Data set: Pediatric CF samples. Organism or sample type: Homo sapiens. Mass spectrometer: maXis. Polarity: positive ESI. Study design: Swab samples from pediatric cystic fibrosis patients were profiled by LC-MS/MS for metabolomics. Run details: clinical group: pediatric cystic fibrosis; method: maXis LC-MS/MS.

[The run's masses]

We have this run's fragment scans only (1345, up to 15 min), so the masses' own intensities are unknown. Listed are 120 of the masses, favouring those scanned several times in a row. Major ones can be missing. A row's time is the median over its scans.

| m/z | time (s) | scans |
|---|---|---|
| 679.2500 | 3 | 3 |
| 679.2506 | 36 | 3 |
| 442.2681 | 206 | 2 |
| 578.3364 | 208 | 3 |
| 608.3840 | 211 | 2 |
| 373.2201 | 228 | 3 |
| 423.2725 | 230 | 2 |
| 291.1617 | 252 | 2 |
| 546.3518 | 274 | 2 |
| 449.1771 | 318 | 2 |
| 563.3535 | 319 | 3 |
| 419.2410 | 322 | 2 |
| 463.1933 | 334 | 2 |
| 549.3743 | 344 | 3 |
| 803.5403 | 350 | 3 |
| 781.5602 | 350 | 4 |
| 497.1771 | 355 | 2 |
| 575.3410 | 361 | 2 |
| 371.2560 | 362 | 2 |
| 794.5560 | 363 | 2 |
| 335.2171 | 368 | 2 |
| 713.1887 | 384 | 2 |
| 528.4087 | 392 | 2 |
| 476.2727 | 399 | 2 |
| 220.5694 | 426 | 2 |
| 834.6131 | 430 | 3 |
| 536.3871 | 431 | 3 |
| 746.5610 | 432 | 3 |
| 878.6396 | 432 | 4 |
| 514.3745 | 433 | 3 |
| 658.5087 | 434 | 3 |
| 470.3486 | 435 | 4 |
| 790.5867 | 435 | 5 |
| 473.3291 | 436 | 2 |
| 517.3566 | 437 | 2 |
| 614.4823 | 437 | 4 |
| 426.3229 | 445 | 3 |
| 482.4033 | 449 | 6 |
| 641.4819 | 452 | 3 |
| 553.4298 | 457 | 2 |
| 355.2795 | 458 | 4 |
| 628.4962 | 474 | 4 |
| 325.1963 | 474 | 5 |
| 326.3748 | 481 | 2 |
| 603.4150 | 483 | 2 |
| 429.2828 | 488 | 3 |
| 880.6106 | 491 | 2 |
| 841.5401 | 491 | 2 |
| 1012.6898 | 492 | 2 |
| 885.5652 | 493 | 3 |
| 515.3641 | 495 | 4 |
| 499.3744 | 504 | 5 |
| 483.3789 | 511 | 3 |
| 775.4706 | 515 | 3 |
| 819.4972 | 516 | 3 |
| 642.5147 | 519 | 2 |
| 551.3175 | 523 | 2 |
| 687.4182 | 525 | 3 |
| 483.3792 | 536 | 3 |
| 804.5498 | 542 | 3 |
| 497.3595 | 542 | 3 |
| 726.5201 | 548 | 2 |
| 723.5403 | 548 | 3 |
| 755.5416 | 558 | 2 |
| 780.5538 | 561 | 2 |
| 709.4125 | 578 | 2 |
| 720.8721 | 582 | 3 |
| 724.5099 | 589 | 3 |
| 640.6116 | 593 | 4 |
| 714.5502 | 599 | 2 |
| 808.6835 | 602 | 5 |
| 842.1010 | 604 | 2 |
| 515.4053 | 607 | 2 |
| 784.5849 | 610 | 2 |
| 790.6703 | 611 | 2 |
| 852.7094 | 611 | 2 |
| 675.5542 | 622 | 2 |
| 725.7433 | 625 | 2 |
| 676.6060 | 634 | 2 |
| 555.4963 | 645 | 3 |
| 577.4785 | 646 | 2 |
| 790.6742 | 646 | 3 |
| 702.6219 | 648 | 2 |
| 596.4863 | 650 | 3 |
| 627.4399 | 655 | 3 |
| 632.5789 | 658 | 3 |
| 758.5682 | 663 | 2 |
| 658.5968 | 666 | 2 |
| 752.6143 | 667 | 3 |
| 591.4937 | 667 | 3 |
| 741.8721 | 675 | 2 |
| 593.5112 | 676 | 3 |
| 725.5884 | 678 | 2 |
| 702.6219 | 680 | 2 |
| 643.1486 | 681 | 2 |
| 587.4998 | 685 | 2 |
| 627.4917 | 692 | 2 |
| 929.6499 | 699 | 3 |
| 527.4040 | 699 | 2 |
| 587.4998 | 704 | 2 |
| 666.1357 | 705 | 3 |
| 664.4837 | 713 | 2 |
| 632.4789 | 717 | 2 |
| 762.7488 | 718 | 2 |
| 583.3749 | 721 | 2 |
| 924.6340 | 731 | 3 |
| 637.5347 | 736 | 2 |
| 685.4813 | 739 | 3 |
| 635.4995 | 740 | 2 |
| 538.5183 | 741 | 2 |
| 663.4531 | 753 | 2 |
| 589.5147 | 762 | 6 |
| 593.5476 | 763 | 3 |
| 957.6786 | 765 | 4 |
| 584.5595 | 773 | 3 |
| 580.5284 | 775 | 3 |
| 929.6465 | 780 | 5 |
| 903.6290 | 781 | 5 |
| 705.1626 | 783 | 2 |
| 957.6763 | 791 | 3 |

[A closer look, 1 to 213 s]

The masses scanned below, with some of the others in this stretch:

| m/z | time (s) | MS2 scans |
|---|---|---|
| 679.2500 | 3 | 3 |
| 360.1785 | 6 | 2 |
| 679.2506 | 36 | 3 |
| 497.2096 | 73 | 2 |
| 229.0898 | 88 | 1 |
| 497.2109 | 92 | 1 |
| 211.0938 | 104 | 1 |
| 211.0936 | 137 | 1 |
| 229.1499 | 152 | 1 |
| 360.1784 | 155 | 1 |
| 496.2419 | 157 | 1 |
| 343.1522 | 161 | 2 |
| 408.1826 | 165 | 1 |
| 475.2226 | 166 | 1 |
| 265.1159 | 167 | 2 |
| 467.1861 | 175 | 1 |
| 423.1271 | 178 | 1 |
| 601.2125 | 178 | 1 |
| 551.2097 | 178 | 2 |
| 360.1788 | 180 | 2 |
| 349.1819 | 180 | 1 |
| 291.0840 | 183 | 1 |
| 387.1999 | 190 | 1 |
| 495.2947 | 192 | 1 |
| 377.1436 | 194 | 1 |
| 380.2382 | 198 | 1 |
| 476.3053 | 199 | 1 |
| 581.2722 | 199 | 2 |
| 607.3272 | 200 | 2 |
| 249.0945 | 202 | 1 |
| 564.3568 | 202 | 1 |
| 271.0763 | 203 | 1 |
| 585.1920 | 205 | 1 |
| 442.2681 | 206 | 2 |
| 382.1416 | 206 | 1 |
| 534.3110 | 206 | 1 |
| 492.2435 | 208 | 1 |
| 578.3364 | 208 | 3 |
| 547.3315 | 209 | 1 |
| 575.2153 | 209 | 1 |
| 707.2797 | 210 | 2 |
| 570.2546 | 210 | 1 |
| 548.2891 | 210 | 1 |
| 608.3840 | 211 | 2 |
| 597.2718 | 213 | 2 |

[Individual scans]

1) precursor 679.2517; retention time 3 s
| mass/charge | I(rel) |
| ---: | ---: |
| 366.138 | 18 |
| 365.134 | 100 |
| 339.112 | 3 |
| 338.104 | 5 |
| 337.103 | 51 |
Tentative formulas, best first: C28H43N2O17+, score 0.14; C26H44N2NaO17+, score 0.08. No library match.

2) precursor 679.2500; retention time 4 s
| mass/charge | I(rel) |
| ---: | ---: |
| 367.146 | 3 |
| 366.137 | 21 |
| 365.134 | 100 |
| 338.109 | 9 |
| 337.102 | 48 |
Tentative formulas, best first: C33H44O13P+, score 0.26; C38H40NaO10+, score 0.10. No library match.

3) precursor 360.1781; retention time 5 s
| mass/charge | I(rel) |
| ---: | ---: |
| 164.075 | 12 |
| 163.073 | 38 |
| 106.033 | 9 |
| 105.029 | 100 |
Tentative composition C20H26NO5+. This scan alone may not settle the call. Much of the strong signal is not assigned to this ion.

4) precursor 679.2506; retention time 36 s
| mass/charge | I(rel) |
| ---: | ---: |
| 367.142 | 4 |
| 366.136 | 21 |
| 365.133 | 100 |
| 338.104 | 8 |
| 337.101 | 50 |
Tentative formulas, best first: C26H44N2NaO17+, score 0.10. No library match.

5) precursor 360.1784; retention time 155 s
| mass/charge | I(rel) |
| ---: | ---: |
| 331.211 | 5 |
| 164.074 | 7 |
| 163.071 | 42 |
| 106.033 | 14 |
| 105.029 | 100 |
Tentative composition C20H26NO5+. This scan alone may not settle the call. Much of the strong signal is not assigned to this ion.

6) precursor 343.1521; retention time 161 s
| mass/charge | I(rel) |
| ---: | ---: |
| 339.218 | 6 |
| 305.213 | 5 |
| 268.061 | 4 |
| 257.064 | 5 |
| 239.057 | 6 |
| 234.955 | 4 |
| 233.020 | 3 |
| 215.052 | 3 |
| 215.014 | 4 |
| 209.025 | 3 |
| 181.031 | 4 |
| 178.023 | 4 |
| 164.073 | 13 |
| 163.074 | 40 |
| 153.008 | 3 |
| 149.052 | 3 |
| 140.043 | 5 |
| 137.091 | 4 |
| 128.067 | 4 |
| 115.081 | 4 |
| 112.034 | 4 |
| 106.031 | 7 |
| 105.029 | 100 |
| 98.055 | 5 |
The ion is C20H23O5+. Much of the strong signal is not assigned to this ion.

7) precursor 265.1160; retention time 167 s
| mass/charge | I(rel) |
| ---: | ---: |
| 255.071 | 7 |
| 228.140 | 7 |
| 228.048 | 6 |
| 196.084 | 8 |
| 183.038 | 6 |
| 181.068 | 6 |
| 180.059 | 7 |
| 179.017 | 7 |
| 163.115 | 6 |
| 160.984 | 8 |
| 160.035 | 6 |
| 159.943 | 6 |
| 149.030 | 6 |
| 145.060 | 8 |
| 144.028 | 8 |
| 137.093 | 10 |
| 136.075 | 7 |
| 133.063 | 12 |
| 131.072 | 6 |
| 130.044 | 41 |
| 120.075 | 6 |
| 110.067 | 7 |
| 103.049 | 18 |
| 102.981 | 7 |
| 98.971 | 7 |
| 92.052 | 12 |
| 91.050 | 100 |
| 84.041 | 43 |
Low-mass fragments fit 145.060 C5H9N2O3+, 103.049 C3H7N2O2+. Formula: undetermined. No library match.

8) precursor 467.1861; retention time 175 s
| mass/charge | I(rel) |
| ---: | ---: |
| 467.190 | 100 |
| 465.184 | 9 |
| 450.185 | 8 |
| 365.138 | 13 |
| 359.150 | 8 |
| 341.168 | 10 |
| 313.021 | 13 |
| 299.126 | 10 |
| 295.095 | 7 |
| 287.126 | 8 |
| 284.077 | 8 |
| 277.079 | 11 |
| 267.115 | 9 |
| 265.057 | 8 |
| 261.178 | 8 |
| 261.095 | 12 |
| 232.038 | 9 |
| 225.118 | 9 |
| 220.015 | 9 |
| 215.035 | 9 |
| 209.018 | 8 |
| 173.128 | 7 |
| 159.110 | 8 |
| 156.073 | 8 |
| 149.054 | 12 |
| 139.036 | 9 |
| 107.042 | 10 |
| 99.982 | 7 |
Tentative composition C21H32NaO10+. This scan alone may not settle the call.

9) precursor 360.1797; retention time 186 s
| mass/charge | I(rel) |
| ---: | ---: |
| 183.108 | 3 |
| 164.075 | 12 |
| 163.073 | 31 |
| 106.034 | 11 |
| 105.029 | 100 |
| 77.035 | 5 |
The ion is C20H26NO5+. Much of the strong signal is not assigned to this ion.

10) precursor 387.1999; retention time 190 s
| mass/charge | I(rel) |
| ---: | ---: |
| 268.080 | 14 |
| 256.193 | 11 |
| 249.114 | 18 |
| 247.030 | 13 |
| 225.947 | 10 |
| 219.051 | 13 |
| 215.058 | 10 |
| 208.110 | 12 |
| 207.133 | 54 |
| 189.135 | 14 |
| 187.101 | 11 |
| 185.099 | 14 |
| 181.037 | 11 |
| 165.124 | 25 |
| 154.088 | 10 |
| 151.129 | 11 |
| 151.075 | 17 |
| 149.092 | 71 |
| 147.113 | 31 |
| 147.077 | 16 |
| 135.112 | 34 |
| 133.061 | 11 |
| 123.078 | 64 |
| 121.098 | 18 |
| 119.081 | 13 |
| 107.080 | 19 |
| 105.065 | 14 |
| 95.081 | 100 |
Likely formula C19H30O8 ([M+H]+, ion C19H31O8+). Much of the strong signal is not assigned to this ion.

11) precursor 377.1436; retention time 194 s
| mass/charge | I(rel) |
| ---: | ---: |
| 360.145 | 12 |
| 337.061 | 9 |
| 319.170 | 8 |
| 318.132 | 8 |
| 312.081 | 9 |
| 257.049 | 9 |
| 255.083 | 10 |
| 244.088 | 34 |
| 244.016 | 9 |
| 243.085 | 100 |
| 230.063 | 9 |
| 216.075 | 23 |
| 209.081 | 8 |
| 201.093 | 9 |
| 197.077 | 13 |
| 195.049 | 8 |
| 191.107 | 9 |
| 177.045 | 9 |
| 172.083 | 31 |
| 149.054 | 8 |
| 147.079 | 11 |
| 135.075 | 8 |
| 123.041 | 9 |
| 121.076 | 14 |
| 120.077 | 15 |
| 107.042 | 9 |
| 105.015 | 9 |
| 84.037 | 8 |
Tentatively Riboflavin, Cc1cc2nc3c(=O)[nH]c(=O)nc-3n(CC(O)C(O)C(O)CO)c2cc1C (C17H20N4O6, [M+H]+).
Assigned peaks: m/z 120.077 C3H10N3O2+ | m/z 121.076 C7H9N2+ | m/z 147.079 C8H9N3+• | m/z 149.054 C4H9N2O4+ | m/z 191.107 C12H15O2+ | m/z 197.077 C5H13N2O6+ | m/z 243.085 C11H15O6+
Ranked candidates for C17H20N4O6 [M+H]+: Riboflavin, Cc1cc2nc3c(=O)[nH]c(=O)nc-3n(CC(O)C(O)C(O)CO)c2cc1C (58%) | Cc1ccc2c(nc3c(=O)[nH]c(=O)nc-3n2CC(O)C(O)C(O)CO)c1C (7%) | other (35%)

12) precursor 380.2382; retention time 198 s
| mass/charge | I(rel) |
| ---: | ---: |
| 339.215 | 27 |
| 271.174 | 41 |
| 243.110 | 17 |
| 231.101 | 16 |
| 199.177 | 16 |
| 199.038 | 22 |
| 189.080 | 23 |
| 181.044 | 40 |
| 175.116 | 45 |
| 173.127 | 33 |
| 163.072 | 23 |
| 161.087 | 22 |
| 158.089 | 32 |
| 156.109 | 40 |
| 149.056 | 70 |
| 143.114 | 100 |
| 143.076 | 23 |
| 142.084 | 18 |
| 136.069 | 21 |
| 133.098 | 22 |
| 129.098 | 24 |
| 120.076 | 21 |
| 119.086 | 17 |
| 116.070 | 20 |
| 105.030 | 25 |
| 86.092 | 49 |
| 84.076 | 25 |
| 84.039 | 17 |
Low-mass fragments fit 119.086 C9H11+, 116.070 C5H10NO2+. Formula: undetermined. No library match.

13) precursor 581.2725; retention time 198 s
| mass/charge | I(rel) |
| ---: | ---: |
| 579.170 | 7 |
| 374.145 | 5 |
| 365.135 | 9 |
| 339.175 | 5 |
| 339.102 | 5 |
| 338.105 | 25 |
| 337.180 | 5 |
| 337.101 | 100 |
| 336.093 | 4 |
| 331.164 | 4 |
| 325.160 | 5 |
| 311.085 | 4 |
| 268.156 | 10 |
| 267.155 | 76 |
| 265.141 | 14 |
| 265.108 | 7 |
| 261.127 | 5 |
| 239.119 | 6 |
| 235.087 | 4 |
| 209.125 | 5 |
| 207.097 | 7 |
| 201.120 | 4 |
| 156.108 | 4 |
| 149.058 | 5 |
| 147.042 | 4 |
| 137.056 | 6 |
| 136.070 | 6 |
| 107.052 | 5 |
Tentative composition C31H42NaO9+. This scan alone may not settle the call. Much of the strong signal is not assigned to this ion.

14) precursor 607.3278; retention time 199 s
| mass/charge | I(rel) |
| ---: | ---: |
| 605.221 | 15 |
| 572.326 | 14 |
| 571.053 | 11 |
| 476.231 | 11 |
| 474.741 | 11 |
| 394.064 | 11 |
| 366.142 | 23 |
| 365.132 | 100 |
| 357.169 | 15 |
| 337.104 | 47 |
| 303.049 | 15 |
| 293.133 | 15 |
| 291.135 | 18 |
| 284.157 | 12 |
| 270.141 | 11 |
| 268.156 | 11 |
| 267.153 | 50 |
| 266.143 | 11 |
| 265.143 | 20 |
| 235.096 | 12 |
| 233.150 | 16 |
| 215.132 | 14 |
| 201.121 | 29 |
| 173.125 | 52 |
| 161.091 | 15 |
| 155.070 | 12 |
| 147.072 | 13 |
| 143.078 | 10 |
Low-mass fragments fit 161.091 C6H13N2O3+, 155.070 C8H11O3+. Formula: undetermined. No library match.

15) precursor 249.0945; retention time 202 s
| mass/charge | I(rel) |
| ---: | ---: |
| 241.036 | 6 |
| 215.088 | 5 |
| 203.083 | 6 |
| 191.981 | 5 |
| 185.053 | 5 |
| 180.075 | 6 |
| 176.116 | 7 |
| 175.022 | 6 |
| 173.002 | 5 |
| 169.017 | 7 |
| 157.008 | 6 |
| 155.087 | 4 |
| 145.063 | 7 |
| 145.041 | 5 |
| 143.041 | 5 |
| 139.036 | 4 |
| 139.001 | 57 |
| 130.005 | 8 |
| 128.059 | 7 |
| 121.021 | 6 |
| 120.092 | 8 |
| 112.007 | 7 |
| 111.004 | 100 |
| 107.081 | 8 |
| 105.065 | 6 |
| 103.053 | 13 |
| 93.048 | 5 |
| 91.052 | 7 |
Low-mass fragments fit 107.081 C3H11N2O2+, 105.065 C3H9N2O2+. Formula: undetermined. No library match.

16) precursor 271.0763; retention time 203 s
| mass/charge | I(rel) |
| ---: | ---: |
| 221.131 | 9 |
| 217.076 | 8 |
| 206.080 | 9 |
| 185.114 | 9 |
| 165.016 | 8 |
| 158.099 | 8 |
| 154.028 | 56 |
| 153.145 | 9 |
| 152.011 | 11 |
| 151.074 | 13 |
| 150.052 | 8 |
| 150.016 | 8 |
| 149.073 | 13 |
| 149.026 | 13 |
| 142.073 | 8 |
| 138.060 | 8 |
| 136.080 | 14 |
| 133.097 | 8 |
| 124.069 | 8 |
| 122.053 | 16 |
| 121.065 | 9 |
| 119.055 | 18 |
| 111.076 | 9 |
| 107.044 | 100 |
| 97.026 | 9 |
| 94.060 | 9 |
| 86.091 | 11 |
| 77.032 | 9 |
Low-mass fragments fit 133.097 C5H13N2O2+, 121.065 C8H9O+. Formula: undetermined. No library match.

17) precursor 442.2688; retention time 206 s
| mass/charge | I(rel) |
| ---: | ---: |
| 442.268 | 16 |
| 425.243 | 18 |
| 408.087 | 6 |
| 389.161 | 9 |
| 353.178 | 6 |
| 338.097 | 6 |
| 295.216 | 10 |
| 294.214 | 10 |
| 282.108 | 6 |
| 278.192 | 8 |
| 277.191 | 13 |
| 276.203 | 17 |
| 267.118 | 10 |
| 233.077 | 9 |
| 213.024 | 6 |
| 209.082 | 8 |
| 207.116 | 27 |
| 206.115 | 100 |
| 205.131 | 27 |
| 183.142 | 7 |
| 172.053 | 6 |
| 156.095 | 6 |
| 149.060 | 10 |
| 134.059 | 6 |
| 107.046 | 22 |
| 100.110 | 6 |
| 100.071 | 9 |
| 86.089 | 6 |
Tentative composition C25H36N3O4+.

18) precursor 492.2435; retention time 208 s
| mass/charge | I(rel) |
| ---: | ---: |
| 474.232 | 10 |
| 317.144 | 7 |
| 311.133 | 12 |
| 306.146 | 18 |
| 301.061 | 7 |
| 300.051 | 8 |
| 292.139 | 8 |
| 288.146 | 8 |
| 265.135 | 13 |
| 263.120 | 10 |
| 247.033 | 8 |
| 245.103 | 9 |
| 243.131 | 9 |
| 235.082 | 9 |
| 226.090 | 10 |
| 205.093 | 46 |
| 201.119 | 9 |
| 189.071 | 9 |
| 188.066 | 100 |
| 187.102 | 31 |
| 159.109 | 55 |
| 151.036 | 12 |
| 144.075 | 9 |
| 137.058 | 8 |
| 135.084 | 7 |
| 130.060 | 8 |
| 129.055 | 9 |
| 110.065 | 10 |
Tentative composition C23H34N5O7+.
Assigned peaks: m/z 130.060 C4H8N3O2+ | m/z 188.066 C6H10N3O4+ | m/z 205.093 C6H13N4O4+ | m/z 245.103 C12H13N4O2+ | m/z 247.033 C11H7N2O5+ | m/z 288.146 C14H18N5O2+ | m/z 306.146 C17H22O5+• | m/z 311.133 C13H19N4O5+ | m/z 317.144 C12H21N4O6+ | m/z 474.232 C23H32N5O6+ (loss of H2O)

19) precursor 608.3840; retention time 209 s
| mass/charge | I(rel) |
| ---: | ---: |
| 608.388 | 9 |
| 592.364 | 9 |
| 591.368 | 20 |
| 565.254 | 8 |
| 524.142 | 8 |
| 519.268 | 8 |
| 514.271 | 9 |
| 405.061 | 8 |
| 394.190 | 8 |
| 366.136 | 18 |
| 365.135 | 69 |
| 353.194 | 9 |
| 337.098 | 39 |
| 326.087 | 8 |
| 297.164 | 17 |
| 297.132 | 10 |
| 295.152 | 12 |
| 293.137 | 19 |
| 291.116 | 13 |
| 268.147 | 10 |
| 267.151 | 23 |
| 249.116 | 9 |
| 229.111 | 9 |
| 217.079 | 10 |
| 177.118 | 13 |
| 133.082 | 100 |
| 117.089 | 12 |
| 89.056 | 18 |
Tentative composition C26H58NO14+. This scan alone may not settle the call. Much of the strong signal is not assigned to this ion.

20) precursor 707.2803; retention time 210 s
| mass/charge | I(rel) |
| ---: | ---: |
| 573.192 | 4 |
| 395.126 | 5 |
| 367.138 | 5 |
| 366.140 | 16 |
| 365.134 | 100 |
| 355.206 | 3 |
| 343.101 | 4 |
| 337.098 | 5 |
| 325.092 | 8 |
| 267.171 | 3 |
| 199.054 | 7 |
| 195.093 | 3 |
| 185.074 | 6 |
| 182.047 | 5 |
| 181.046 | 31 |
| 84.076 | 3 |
Tentative composition C40H44NaO10+.
Assigned peaks: m/z 181.046 C7H10NaO4+ | m/z 325.092 C15H17O8+ | m/z 365.134 C20H22NaO5+ | m/z 395.126 C26H19O4+

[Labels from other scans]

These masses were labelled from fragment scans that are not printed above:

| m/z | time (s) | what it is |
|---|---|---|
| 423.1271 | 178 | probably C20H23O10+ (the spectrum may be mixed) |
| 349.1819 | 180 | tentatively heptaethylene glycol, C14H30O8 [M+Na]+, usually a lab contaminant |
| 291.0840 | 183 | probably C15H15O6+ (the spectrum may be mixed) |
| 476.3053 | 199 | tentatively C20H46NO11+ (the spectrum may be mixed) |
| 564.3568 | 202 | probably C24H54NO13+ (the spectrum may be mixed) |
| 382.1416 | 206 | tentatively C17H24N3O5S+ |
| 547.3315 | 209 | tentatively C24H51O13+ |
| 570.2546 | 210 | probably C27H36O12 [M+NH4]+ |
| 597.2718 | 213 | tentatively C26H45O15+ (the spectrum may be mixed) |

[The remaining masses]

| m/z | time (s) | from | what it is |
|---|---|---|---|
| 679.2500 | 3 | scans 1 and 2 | unknown |
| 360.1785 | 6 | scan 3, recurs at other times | tentatively C20H26NO5+ (the spectrum may be mixed) (perhaps background, or a peak's tail) |
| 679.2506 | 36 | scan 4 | unknown |
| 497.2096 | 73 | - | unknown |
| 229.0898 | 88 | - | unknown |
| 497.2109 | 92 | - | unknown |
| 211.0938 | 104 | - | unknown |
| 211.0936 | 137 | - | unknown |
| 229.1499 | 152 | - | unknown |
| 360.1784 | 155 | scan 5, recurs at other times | tentatively C20H26NO5+ (the spectrum may be mixed) (perhaps background, or a peak's tail) |
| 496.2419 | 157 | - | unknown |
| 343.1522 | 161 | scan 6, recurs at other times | probably C20H23O5+ (the spectrum may be mixed) (perhaps background, or a peak's tail) |
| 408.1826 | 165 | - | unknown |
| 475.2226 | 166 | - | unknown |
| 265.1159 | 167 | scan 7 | unknown |
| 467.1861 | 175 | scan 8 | tentatively C21H32NaO10+ |
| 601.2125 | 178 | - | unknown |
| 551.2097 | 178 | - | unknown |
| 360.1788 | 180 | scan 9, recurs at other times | probably C20H26NO5+ (the spectrum may be mixed) (perhaps background, or a peak's tail) |
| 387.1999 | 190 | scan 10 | probably C19H30O8 [M+H]+ (the spectrum may be mixed) |
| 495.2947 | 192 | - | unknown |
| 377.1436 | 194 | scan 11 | tentatively Riboflavin, C17H20N4O6 [M+H]+ |
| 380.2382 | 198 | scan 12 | unknown |
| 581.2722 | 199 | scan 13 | tentatively C31H42NaO9+ (the spectrum may be mixed) |
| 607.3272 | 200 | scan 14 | unknown |
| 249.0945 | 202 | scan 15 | unknown |
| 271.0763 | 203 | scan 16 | unknown |
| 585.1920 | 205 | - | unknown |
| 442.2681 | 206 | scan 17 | tentatively C25H36N3O4+ |
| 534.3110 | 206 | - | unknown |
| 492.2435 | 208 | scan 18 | tentatively C23H34N5O7+ |
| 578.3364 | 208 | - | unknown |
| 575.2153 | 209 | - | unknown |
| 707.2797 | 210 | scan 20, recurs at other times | tentatively C40H44NaO10+ (perhaps background, or a peak's tail) |
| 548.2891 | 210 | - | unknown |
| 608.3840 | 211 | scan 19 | tentatively C26H58NO14+ (the spectrum may be mixed) |